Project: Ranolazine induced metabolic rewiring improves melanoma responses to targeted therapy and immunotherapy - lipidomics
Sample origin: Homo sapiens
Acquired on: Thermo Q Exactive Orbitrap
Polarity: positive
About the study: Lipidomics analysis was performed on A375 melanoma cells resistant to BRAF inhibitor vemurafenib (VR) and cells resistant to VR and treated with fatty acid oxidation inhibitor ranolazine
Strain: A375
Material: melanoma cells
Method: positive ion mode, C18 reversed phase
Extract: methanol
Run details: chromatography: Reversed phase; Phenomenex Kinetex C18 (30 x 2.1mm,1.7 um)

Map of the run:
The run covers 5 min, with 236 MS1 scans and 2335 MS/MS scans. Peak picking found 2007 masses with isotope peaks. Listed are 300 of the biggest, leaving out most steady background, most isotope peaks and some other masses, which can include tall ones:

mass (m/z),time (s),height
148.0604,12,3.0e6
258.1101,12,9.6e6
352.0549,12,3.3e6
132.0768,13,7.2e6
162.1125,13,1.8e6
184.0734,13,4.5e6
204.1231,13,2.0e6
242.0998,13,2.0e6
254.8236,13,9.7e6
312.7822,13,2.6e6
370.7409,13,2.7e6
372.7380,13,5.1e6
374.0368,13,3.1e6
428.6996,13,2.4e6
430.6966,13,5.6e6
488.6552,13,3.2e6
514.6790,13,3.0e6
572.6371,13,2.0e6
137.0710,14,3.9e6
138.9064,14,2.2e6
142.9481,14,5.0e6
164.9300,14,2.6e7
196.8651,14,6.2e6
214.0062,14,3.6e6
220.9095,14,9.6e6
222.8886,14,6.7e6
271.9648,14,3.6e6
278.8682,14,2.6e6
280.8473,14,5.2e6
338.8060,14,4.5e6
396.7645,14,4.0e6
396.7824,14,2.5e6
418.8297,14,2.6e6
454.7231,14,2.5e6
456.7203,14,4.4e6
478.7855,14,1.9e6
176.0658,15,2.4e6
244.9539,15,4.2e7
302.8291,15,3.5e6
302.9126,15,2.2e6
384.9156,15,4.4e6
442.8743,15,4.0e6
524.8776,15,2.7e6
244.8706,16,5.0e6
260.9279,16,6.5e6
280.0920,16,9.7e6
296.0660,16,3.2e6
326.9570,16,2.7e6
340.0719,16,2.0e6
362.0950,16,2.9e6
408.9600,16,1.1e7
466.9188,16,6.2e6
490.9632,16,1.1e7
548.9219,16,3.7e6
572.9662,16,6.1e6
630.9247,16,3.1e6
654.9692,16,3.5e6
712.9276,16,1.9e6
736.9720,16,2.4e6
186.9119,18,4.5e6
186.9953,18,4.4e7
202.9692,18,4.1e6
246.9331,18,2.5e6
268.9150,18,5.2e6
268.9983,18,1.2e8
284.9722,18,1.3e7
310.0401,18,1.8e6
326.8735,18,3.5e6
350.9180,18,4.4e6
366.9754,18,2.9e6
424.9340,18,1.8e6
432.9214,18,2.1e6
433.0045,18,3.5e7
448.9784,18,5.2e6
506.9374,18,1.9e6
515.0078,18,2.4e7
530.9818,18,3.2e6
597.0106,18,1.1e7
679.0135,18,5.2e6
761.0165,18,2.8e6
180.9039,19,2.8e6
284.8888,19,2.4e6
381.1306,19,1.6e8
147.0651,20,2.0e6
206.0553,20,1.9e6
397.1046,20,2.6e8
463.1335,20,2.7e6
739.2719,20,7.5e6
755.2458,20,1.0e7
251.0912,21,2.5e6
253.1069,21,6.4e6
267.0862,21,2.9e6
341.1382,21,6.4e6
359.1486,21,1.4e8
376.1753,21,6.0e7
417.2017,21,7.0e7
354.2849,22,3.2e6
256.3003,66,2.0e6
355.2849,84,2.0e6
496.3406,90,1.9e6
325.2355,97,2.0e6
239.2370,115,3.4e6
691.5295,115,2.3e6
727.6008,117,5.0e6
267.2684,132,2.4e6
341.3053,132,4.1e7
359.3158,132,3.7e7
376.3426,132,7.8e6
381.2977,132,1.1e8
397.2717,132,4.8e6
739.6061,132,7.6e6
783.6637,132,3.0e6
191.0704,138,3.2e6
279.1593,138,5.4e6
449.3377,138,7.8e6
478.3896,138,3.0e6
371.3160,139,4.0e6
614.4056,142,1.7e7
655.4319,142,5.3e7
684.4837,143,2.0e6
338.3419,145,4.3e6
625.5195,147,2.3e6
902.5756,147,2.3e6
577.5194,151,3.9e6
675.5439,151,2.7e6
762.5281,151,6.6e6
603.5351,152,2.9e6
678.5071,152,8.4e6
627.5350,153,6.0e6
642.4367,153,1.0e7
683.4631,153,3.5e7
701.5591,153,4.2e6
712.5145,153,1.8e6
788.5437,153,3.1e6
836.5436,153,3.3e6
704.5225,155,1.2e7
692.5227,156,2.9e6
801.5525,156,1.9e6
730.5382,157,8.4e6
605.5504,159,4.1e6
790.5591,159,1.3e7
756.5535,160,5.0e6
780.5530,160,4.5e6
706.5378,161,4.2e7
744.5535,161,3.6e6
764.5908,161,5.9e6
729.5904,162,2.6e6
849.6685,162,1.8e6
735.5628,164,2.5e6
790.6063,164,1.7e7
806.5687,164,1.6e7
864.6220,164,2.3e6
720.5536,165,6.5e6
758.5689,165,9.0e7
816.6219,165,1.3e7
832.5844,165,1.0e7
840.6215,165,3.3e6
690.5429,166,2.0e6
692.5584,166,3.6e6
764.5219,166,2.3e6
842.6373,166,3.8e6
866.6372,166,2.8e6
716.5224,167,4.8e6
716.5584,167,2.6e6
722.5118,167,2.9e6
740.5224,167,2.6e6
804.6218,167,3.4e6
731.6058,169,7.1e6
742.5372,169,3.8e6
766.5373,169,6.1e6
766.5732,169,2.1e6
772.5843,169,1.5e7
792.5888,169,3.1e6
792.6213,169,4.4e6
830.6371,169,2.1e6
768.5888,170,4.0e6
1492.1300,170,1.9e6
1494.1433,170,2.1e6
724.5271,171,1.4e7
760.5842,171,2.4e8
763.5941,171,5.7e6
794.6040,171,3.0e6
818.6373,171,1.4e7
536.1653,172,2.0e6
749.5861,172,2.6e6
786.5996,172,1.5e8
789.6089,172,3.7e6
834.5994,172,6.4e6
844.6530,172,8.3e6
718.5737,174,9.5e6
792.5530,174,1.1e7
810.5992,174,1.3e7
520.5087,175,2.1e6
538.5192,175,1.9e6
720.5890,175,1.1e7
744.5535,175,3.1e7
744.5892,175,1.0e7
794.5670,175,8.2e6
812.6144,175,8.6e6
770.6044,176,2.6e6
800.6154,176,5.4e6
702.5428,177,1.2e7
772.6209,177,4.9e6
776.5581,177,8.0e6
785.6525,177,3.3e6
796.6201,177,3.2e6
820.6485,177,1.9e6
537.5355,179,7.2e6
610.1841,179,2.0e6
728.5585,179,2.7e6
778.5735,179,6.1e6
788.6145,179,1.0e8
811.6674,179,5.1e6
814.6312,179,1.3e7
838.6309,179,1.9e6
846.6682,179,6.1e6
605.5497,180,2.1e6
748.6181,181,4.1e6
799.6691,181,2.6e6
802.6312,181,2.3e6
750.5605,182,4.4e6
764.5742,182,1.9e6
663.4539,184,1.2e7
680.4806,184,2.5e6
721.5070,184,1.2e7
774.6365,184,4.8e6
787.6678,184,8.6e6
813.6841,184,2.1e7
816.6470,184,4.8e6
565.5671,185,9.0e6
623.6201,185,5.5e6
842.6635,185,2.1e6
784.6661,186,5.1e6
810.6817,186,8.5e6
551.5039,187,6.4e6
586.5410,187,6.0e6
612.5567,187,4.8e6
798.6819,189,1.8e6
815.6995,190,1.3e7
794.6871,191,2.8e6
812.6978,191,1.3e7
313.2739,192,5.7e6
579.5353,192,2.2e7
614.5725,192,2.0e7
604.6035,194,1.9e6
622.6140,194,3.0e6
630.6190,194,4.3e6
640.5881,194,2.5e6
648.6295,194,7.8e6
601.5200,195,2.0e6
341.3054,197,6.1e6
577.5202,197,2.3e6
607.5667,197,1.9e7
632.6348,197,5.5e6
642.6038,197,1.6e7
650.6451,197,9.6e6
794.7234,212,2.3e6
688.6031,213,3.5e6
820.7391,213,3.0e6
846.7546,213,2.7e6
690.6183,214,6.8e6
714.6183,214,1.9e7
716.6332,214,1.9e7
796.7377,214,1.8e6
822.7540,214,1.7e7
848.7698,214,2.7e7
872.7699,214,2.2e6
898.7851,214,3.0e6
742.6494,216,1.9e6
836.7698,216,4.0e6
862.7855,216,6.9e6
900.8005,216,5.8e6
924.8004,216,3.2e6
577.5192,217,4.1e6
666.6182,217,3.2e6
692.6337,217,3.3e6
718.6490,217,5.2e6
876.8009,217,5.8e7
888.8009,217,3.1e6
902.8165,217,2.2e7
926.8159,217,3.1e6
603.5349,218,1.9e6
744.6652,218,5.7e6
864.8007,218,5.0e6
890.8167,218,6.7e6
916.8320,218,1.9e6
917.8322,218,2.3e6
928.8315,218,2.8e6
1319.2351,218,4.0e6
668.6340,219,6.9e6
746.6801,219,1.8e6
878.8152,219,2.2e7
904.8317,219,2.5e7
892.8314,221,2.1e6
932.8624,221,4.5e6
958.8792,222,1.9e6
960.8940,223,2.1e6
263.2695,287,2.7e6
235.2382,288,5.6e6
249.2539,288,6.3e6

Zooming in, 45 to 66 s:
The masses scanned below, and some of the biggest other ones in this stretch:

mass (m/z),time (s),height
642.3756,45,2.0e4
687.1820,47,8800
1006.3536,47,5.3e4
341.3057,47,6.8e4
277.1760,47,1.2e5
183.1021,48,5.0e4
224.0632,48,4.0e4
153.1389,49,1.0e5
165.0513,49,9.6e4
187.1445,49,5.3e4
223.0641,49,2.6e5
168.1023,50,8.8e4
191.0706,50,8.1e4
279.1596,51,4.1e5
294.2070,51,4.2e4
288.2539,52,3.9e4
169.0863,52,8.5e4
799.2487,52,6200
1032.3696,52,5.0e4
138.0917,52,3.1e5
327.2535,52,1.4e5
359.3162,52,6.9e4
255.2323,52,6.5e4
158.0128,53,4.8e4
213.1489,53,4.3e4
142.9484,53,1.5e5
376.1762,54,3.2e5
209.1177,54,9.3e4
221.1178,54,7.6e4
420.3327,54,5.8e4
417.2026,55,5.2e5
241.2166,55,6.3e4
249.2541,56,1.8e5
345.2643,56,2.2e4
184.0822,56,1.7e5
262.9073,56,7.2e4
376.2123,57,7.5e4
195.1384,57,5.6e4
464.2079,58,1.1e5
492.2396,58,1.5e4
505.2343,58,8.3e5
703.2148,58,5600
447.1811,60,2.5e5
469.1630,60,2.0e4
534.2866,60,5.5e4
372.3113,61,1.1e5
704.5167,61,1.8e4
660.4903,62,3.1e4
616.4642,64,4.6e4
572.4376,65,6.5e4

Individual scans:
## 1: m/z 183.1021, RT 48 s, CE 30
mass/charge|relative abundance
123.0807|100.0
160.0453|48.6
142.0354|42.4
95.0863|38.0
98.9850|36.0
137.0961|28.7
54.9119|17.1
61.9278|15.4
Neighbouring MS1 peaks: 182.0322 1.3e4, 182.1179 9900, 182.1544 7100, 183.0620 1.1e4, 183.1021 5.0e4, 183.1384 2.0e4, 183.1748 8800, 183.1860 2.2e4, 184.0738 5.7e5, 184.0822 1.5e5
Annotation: Ion formula probably C10H15O3+. A better scan would help confirm this. The spectrum may be mixed.
Annotated peaks:
137.0961: C9H13O+
123.0807: C8H11O+
95.0863: C7H11+
Chance of each structure for C10H14O3 [M+H]+:
methyl 8-oxobicyclo[3.2.1]octane-3-carboxylate, COC(=O)C1CC2CCC(C1)C2=O, p=0.10
other, p=0.90

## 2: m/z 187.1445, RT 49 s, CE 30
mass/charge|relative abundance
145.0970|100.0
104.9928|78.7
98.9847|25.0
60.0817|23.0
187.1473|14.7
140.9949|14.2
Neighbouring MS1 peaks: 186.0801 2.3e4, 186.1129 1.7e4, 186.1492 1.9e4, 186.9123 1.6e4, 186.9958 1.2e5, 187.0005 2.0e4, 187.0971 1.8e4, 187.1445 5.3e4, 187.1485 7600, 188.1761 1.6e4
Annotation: The ion is C9H19N2O2+. This ion alone may not settle the call. The spectrum may be mixed.

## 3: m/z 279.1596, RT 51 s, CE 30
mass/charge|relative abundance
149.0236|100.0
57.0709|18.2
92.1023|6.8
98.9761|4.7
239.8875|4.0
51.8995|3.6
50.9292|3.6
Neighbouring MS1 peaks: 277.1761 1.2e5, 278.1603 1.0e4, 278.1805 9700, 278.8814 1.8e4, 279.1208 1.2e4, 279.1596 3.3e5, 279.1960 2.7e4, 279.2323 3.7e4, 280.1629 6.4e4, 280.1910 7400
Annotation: [M+H]+ of C16H22O4; best candidate, uncertain: MEHP, CCCCC(CC)COC(=O)c1ccccc1C(=O)O. Class: Benzene and substituted derivatives.
Annotated peaks:
149.0236: C8H5O3+
57.0709: C4H9+
Chance of each structure for C16H22O4 [M+H]+:
MEHP, CCCCC(CC)COC(=O)c1ccccc1C(=O)O, p=0.53
Dibutyl phthalate, CCCCOC(=O)c1ccccc1C(=O)OCCCC, p=0.08
Octyl hydrogen phthalate, CCCCCCCCOC(=O)c1ccccc1C(=O)O, p=0.06
Diisobutyl phthalate, CC(C)COC(=O)c1ccccc1C(=O)OCC(C)C, p=0.04
other, p=0.29

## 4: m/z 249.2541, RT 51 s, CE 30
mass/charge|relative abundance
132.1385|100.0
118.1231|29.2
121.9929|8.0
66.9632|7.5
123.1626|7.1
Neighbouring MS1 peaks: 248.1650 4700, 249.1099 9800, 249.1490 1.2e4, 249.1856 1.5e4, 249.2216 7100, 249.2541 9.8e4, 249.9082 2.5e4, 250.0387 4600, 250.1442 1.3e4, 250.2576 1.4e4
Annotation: Fragments with one fitting formula: 132.1385 C7H18NO+, 118.1231 C6H16NO+. Formula: undetermined. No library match.

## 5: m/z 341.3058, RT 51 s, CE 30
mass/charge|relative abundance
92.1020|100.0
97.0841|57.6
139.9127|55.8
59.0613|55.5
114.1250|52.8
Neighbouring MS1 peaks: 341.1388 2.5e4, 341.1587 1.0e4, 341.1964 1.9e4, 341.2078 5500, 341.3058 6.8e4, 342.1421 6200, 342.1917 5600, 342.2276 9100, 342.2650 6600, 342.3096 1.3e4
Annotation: Ion formula probably C21H41O3+. A better scan would help confirm this. Some main peaks are unassigned, so the spectrum may be mixed. The spectrum may be mixed.

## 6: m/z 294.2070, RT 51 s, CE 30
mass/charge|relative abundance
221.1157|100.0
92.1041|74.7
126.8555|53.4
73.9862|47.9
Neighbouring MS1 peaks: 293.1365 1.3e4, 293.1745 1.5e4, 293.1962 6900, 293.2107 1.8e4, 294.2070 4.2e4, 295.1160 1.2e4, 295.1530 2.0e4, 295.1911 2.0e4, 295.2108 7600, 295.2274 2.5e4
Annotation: Ion formula probably C17H28NO3+. A better scan would help confirm this.

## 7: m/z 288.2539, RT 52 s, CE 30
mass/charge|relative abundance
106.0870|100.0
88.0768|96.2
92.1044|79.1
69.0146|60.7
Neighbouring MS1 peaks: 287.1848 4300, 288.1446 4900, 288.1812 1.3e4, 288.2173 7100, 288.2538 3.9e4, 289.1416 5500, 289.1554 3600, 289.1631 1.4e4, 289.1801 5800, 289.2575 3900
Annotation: Tentatively Lauryl diethanolamide, CCCCCCCCCCCC(=O)N(CCO)CCO or a related isomer (C16H33NO3, [M+H]+). Class: Fatty Acyls.
Annotated peaks:
106.0870: C4H12NO2+
88.0768: C4H10NO+

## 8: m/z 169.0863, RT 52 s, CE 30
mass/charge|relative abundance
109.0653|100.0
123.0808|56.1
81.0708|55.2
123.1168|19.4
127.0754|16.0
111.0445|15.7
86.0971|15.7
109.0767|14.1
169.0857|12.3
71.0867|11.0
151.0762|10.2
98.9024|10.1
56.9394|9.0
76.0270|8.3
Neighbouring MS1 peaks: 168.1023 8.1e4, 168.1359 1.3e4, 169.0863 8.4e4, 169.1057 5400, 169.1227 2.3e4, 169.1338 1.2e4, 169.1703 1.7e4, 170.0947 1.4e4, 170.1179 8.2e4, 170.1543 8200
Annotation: Precursor loses H2O to 151.0762, C2H2O to 127.0754, CH2O2 to 123.0808, C2H4O2 to 109.0653. Fragments with one fitting formula: 111.0445 C6H7O2+, 109.0767 C6H9N2+, 109.0653 C7H9O+, 81.0708 C6H9+, 71.0867 C5H11+. Formula: undetermined. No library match.

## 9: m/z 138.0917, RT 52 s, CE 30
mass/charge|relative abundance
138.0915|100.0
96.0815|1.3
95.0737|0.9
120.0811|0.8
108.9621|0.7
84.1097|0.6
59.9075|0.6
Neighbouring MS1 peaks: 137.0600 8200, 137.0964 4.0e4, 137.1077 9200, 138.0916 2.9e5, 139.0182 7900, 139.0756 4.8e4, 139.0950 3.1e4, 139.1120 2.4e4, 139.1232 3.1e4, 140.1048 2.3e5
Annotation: C8H12NO+; most likely C8H11NO as [M+H]+. No structure assigned.
Annotated peaks:
138.0915: C8H12NO+ precursor
120.0811: C8H10N+
96.0815: C6H10N+
Chance of each structure for C8H11NO [M+H]+:
2-Acetyl-1-ethylpyrrole, CCn1cccc1C(C)=O, p=0.44
5-ethylidene-6-methyl-3,4-dihydropyridin-2-one, CC=C1CCC(=O)N=C1C, p=0.06
3-(2,3-dihydropyridin-6-yl)prop-1-en-1-ol, OC=CCC1=NCCC=C1, p=0.05
other, p=0.45

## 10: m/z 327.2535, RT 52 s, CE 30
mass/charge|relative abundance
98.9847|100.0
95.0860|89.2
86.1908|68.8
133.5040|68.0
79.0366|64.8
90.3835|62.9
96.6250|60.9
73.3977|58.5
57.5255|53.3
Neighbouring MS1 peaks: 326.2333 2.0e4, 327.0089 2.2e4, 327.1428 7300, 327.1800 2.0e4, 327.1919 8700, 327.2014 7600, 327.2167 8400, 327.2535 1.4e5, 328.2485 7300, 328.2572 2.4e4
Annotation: Ion formula probably C19H35O4+. Some main peaks are unassigned, so the spectrum may be mixed.

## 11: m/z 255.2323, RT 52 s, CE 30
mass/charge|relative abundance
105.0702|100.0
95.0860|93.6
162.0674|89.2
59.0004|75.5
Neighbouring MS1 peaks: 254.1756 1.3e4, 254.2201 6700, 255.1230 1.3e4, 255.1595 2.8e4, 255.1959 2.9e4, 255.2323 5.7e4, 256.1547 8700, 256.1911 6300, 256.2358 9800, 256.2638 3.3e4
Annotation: Ion formula probably C16H31O2+. The spectrum may be mixed.
Annotated peaks:
105.0702: C8H9+
95.0860: C7H11+
Chance of each structure for C16H30O2 [M+H]+:
12E-Tetradecenyl acetate, CC=CCCCCCCCCCCCOC(C)=O, p=0.28
2-(1-butoxyethoxy)-1-methylidene-4-propan-2-ylcyclohexane, C=C1CCC(C(C)C)CC1OC(C)OCCCC, p=0.03
other, p=0.69

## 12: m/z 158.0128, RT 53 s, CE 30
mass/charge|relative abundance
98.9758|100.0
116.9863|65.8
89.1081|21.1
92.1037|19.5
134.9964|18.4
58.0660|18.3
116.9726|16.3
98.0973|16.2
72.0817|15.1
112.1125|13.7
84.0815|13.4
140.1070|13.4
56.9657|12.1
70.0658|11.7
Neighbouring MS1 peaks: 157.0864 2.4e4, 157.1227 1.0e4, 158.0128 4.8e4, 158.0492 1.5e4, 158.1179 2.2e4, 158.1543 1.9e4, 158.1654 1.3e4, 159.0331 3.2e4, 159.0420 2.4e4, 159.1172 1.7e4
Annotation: Reads as inorganic or metal-containing ion. A better scan would help confirm this. The spectrum may be mixed.

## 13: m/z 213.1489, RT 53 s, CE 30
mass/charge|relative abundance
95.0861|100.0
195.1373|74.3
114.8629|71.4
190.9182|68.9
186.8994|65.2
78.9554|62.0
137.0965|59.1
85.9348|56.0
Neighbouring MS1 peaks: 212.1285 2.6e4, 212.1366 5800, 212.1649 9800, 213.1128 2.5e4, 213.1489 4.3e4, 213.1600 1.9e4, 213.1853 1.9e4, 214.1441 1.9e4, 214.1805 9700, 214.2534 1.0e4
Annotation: Ion formula probably C12H21O3+. The spectrum may be mixed.

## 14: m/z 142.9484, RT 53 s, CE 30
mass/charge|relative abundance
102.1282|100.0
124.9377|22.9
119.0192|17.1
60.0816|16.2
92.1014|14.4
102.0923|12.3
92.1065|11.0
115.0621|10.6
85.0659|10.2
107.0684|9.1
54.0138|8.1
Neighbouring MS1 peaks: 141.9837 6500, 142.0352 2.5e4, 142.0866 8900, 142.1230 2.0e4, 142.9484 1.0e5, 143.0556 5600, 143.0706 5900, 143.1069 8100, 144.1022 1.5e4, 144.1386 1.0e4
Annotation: Precursor loses H2O to 124.9377. Formula: undetermined. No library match.

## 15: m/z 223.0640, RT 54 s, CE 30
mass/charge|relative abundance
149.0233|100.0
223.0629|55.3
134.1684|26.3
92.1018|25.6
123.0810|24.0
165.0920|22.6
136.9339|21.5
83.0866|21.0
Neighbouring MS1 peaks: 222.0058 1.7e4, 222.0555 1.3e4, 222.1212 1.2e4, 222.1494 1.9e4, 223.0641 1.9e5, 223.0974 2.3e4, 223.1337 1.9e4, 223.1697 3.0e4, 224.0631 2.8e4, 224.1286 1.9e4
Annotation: Fragments with one fitting formula: 83.0866 C6H11+. Formula: undetermined. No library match.

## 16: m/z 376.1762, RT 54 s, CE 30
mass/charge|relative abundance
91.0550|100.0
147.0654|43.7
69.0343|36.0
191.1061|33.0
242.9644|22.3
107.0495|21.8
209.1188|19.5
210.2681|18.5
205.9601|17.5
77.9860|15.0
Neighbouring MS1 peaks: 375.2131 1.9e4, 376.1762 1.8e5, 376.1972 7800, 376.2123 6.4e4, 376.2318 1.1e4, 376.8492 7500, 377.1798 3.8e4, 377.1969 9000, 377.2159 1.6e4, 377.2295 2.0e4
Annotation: C20H26NO6+; most likely C20H22O6 as [M+NH4]+. No structure assigned. A better scan would help confirm this.
Annotated peaks:
209.1188: C12H17O3+
147.0654: C6H11O4+
107.0495: C7H7O+
91.0550: C7H7+
69.0343: C4H5O+
Chance of each structure for C20H22O6 [M+NH4]+:
OCC(O)C1OC(c2ccccc2)OC2COC(c3ccccc3)OC21, p=0.14
OCC1OC(c2ccccc2)OC2C(CO)OC(c3ccccc3)OC12, p=0.08
OCC1OC(c2ccccc2)OCC(O)C2OC(c3ccccc3)OC12, p=0.05
OC1COC(c2ccccc2)OCC2OC(c3ccccc3)OC2C1O, p=0.05
OC1COC(c2ccccc2)OC(C2COC(c3ccccc3)O2)C1O, p=0.05
other, p=0.63

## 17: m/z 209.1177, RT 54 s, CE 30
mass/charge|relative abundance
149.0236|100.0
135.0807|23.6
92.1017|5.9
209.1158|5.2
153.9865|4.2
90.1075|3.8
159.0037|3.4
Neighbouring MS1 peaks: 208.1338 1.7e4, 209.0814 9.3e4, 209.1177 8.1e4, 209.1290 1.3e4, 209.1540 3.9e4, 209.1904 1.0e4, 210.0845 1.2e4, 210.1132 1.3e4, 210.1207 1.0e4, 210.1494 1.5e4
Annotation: The ion is C12H17O3+. Possibly formed in the source. Some main peaks are unassigned, so the spectrum may be mixed. The spectrum may be mixed.

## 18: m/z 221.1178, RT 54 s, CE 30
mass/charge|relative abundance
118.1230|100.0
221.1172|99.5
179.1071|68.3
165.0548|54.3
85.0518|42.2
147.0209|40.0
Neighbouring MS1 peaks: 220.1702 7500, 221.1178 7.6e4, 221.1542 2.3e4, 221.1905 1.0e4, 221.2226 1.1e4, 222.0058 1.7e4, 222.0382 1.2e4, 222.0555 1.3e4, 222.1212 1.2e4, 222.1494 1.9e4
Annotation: Ion formula probably C13H17O3+. A better scan would help confirm this.

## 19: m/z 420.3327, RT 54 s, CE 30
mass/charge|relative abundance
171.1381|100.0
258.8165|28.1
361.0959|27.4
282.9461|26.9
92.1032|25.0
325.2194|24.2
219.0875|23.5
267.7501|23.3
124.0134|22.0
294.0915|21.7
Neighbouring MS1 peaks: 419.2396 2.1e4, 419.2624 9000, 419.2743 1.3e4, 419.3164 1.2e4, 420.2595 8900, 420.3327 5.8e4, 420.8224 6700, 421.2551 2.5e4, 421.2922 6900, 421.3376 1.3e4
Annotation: Tentatively Triethylene glycol bis(2-ethylhexanoate), CCCCC(CC)C(=O)OCCOCCOCCOC(=O)C(CC)CCCC or a related isomer (C22H42O6, [M+NH4]+). Some main peaks are unassigned, so the spectrum may be mixed.

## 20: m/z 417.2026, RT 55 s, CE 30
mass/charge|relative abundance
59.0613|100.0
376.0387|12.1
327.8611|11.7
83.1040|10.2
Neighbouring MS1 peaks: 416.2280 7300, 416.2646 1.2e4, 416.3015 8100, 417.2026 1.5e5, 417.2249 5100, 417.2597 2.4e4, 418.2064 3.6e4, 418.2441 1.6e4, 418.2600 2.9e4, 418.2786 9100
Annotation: Ion formula probably C22H29N2O6+. This ion alone may not settle the call.
Annotated peaks:
59.0613: C2H7N2+

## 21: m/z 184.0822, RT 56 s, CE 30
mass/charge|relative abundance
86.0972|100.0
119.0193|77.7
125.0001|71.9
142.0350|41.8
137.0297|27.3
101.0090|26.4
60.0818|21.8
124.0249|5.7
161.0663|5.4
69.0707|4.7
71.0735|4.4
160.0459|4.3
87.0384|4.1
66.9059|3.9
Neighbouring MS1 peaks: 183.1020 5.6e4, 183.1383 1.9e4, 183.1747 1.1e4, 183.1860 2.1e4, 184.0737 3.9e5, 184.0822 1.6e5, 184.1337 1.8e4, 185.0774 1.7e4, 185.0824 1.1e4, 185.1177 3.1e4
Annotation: Precursor loses C3H6 to 142.0350. Formula: undetermined. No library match. The spectrum may be mixed.

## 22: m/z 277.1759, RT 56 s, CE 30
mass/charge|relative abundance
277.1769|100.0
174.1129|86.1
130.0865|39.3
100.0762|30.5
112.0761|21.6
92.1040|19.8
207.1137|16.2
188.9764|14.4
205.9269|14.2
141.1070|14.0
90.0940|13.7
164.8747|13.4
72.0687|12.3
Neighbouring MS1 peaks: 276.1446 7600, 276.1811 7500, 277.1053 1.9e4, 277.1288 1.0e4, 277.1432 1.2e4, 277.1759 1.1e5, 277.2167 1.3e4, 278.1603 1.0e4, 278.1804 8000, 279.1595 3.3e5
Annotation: Ion formula probably C12H25N2O5+.
Annotated peaks:
277.1769: C12H25N2O5+ precursor
207.1137: C11H15N2O2+
174.1129: C8H16NO3+
130.0865: C6H12NO2+
112.0761: C6H10NO+
100.0762: C5H10NO+

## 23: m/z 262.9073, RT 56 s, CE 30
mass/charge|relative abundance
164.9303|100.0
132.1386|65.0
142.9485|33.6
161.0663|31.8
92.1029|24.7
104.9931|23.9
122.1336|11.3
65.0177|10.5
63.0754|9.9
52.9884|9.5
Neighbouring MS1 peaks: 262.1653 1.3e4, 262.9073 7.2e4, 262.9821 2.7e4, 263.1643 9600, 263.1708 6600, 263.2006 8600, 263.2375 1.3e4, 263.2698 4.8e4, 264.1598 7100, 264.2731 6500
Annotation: Reads as inorganic or metal-containing ion. A better scan would help confirm this. The spectrum may be mixed.

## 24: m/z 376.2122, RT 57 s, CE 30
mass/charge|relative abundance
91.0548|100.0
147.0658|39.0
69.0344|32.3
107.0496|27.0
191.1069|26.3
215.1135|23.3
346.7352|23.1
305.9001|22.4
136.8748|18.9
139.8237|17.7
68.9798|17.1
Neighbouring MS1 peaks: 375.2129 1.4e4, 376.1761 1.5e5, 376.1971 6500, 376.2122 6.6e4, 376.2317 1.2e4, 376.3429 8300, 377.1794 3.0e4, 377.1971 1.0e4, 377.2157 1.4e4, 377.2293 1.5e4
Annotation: Ion formula probably C21H30NO5+. A better scan would help confirm this. The spectrum may be mixed.
Annotated peaks:
191.1069: C12H15O2+
147.0658: C6H11O4+
107.0496: C7H7O+
91.0548: C7H7+
69.0344: C4H5O+

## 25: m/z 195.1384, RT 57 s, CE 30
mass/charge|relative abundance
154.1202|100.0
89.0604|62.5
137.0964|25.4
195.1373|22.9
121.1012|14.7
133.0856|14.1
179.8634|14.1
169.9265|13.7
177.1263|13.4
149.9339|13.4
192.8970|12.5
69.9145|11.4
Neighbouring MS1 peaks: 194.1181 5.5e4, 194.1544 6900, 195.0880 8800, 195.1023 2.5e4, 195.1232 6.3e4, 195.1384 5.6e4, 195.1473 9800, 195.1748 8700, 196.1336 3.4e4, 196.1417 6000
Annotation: The ion is C12H19O2+. A better scan would help confirm this. Some main peaks are unassigned, so the spectrum may be mixed. The spectrum may be mixed.

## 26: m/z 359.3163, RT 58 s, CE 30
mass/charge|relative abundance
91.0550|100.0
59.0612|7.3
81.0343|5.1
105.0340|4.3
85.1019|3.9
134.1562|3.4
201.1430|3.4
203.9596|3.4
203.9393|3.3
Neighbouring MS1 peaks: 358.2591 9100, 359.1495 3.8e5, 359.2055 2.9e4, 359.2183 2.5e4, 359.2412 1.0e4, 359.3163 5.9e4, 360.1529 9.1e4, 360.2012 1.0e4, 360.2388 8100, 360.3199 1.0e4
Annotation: Ion formula probably C21H43O4+. This ion alone may not settle the call. The spectrum may be mixed.
Annotated peaks:
91.0550: C7H7+
81.0343: C5H5O+

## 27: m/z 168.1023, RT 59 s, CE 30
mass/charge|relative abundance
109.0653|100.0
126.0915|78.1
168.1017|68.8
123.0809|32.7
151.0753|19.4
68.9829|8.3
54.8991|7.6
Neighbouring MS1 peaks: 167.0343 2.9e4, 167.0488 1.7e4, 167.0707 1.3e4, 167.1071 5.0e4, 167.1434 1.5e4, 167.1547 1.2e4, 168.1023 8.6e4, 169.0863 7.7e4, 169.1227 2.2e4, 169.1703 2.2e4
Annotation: C9H14NO2+; most likely C9H13NO2 as [M+H]+. No structure assigned.
Annotated peaks:
168.1017: C9H14NO2+ precursor
126.0915: C7H12NO+
123.0809: C8H11O+
109.0653: C7H9O+
Chance of each structure:
Azaspirodecanedione, O=C1CC2(CCCC2)CC(=O)N1 as [M+H]+, p=0.48
p-Tolyl acetate, CC(=O)Oc1ccc(C)cc1 as [M+NH4]+, p=0.12
o-Tolyl acetate, CC(=O)Oc1ccccc1C as [M+NH4]+, p=0.04
other, p=0.36

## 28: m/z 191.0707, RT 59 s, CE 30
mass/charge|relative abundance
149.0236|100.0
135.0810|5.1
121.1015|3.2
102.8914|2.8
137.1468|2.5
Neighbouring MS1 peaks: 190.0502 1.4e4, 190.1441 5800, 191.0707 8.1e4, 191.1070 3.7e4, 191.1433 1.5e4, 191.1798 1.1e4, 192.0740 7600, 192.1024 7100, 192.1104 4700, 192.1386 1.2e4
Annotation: The ion is C11H11O3+. A better scan would help confirm this.
Annotated peaks:
149.0236: C8H5O3+
135.0810: C9H11O+
Chance of each structure for C11H12O4 [M+H-H2O]+:
2-propoxycarbonylbenzoic acid, CCCOC(=O)c1ccccc1C(=O)O, p=0.19
other, p=0.81

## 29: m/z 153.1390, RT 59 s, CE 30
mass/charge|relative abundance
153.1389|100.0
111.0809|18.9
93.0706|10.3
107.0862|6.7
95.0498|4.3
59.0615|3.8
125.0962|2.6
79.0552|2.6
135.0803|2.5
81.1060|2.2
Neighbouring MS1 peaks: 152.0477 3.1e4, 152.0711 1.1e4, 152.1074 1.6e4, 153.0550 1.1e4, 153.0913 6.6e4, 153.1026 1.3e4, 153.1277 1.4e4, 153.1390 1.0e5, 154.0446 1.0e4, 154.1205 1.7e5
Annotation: Ion formula probably C9H17N2+. The spectrum may be mixed.

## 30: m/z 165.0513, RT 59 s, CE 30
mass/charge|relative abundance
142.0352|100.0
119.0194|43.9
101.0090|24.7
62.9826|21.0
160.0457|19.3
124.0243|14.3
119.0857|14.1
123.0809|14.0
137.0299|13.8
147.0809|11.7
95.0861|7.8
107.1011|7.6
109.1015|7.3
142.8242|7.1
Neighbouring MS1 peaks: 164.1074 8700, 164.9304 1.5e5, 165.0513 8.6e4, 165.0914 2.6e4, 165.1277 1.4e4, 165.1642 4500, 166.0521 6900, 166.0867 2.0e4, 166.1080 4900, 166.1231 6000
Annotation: Reads as magnesium adduct ion (MgC6H9N2O2+). The spectrum may be mixed.

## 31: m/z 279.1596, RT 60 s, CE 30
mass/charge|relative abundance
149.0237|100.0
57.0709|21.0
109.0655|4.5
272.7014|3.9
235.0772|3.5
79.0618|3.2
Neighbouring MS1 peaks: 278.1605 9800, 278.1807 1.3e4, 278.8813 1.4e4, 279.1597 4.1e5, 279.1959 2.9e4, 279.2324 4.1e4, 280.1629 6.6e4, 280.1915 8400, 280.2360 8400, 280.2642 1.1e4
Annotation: Tentatively Diisobutyl phthalate, CC(C)COC(=O)c1ccccc1C(=O)OCC(C)C or a related isomer (C16H22O4, [M+H]+). Class: Benzene and substituted derivatives.
Annotated peaks:
149.0237: C8H5O3+
109.0655: C7H9O+
57.0709: C4H9+

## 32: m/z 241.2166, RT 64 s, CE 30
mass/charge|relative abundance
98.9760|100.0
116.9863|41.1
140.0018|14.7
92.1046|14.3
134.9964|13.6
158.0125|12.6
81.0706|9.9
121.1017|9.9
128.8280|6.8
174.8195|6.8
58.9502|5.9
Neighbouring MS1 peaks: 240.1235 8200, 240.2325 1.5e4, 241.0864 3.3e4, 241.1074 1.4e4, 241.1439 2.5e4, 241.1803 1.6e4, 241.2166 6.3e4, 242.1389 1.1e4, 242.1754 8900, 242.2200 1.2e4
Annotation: Fragments with one fitting formula: 81.0706 C6H9+. Formula: undetermined. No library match. The spectrum may be mixed.

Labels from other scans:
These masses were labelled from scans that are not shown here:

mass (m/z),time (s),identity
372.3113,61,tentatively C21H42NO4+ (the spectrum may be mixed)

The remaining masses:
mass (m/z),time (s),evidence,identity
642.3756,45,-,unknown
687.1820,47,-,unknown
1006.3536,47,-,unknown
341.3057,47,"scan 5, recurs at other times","tentatively C21H41O3+ (the spectrum may be mixed) (perhaps background, or a peak's tail)"
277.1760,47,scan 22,tentatively C12H25N2O5+
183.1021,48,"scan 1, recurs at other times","tentatively C10H15O3+ (the spectrum may be mixed) (perhaps background, or a peak's tail)"
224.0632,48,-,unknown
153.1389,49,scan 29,tentatively C9H17N2+ (the spectrum may be mixed)
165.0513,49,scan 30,probably a magnesium adduct ion
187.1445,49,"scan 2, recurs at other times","probably C9H19N2O2+ (the spectrum may be mixed) (perhaps background, or a peak's tail)"
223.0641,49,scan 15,unknown
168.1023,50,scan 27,probably C9H13NO2 [M+H]+
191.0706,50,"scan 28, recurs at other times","probably C11H11O3+ (perhaps background, or a peak's tail)"
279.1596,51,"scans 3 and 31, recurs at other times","tentatively MEHP, C16H22O4 [M+H]+, usually a lab contaminant (perhaps background, or a peak's tail)"
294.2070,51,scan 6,tentatively C17H28NO3+
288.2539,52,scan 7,"tentatively Lauryl diethanolamide or an isomer, C16H33NO3 [M+H]+, usually a lab contaminant"
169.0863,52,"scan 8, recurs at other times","unknown (perhaps background, or a peak's tail)"
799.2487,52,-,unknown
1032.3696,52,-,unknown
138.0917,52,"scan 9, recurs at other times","probably C8H11NO [M+H]+ (perhaps background, or a peak's tail)"
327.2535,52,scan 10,tentatively C19H35O4+ (the spectrum may be mixed)
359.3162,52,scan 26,tentatively C21H43O4+ (the spectrum may be mixed)
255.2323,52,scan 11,tentatively C16H31O2+ (the spectrum may be mixed)
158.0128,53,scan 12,probably an inorganic or metal-containing ion
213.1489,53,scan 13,tentatively C12H21O3+ (the spectrum may be mixed)
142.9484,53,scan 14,unknown
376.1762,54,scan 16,probably C20H22O6 [M+NH4]+
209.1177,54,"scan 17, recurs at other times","probably C12H17O3+ (the spectrum may be mixed) (perhaps background, or a peak's tail)"
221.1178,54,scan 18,tentatively C13H17O3+
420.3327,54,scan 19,"tentatively Triethylene glycol bis(2-ethylhexanoate) or an isomer, C22H42O6 [M+NH4]+ (the spectrum may be mixed), usually a lab contaminant"
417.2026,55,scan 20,tentatively C22H29N2O6+
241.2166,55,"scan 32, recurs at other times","unknown (perhaps background, or a peak's tail)"
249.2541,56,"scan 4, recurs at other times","unknown (perhaps background, or a peak's tail)"
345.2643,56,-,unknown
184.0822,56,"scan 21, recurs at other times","unknown (perhaps background, or a peak's tail)"
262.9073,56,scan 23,probably an inorganic or metal-containing ion
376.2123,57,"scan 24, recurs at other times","tentatively C21H30NO5+ (the spectrum may be mixed) (perhaps background, or a peak's tail)"
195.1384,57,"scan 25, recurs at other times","probably C12H19O2+ (the spectrum may be mixed) (perhaps background, or a peak's tail)"
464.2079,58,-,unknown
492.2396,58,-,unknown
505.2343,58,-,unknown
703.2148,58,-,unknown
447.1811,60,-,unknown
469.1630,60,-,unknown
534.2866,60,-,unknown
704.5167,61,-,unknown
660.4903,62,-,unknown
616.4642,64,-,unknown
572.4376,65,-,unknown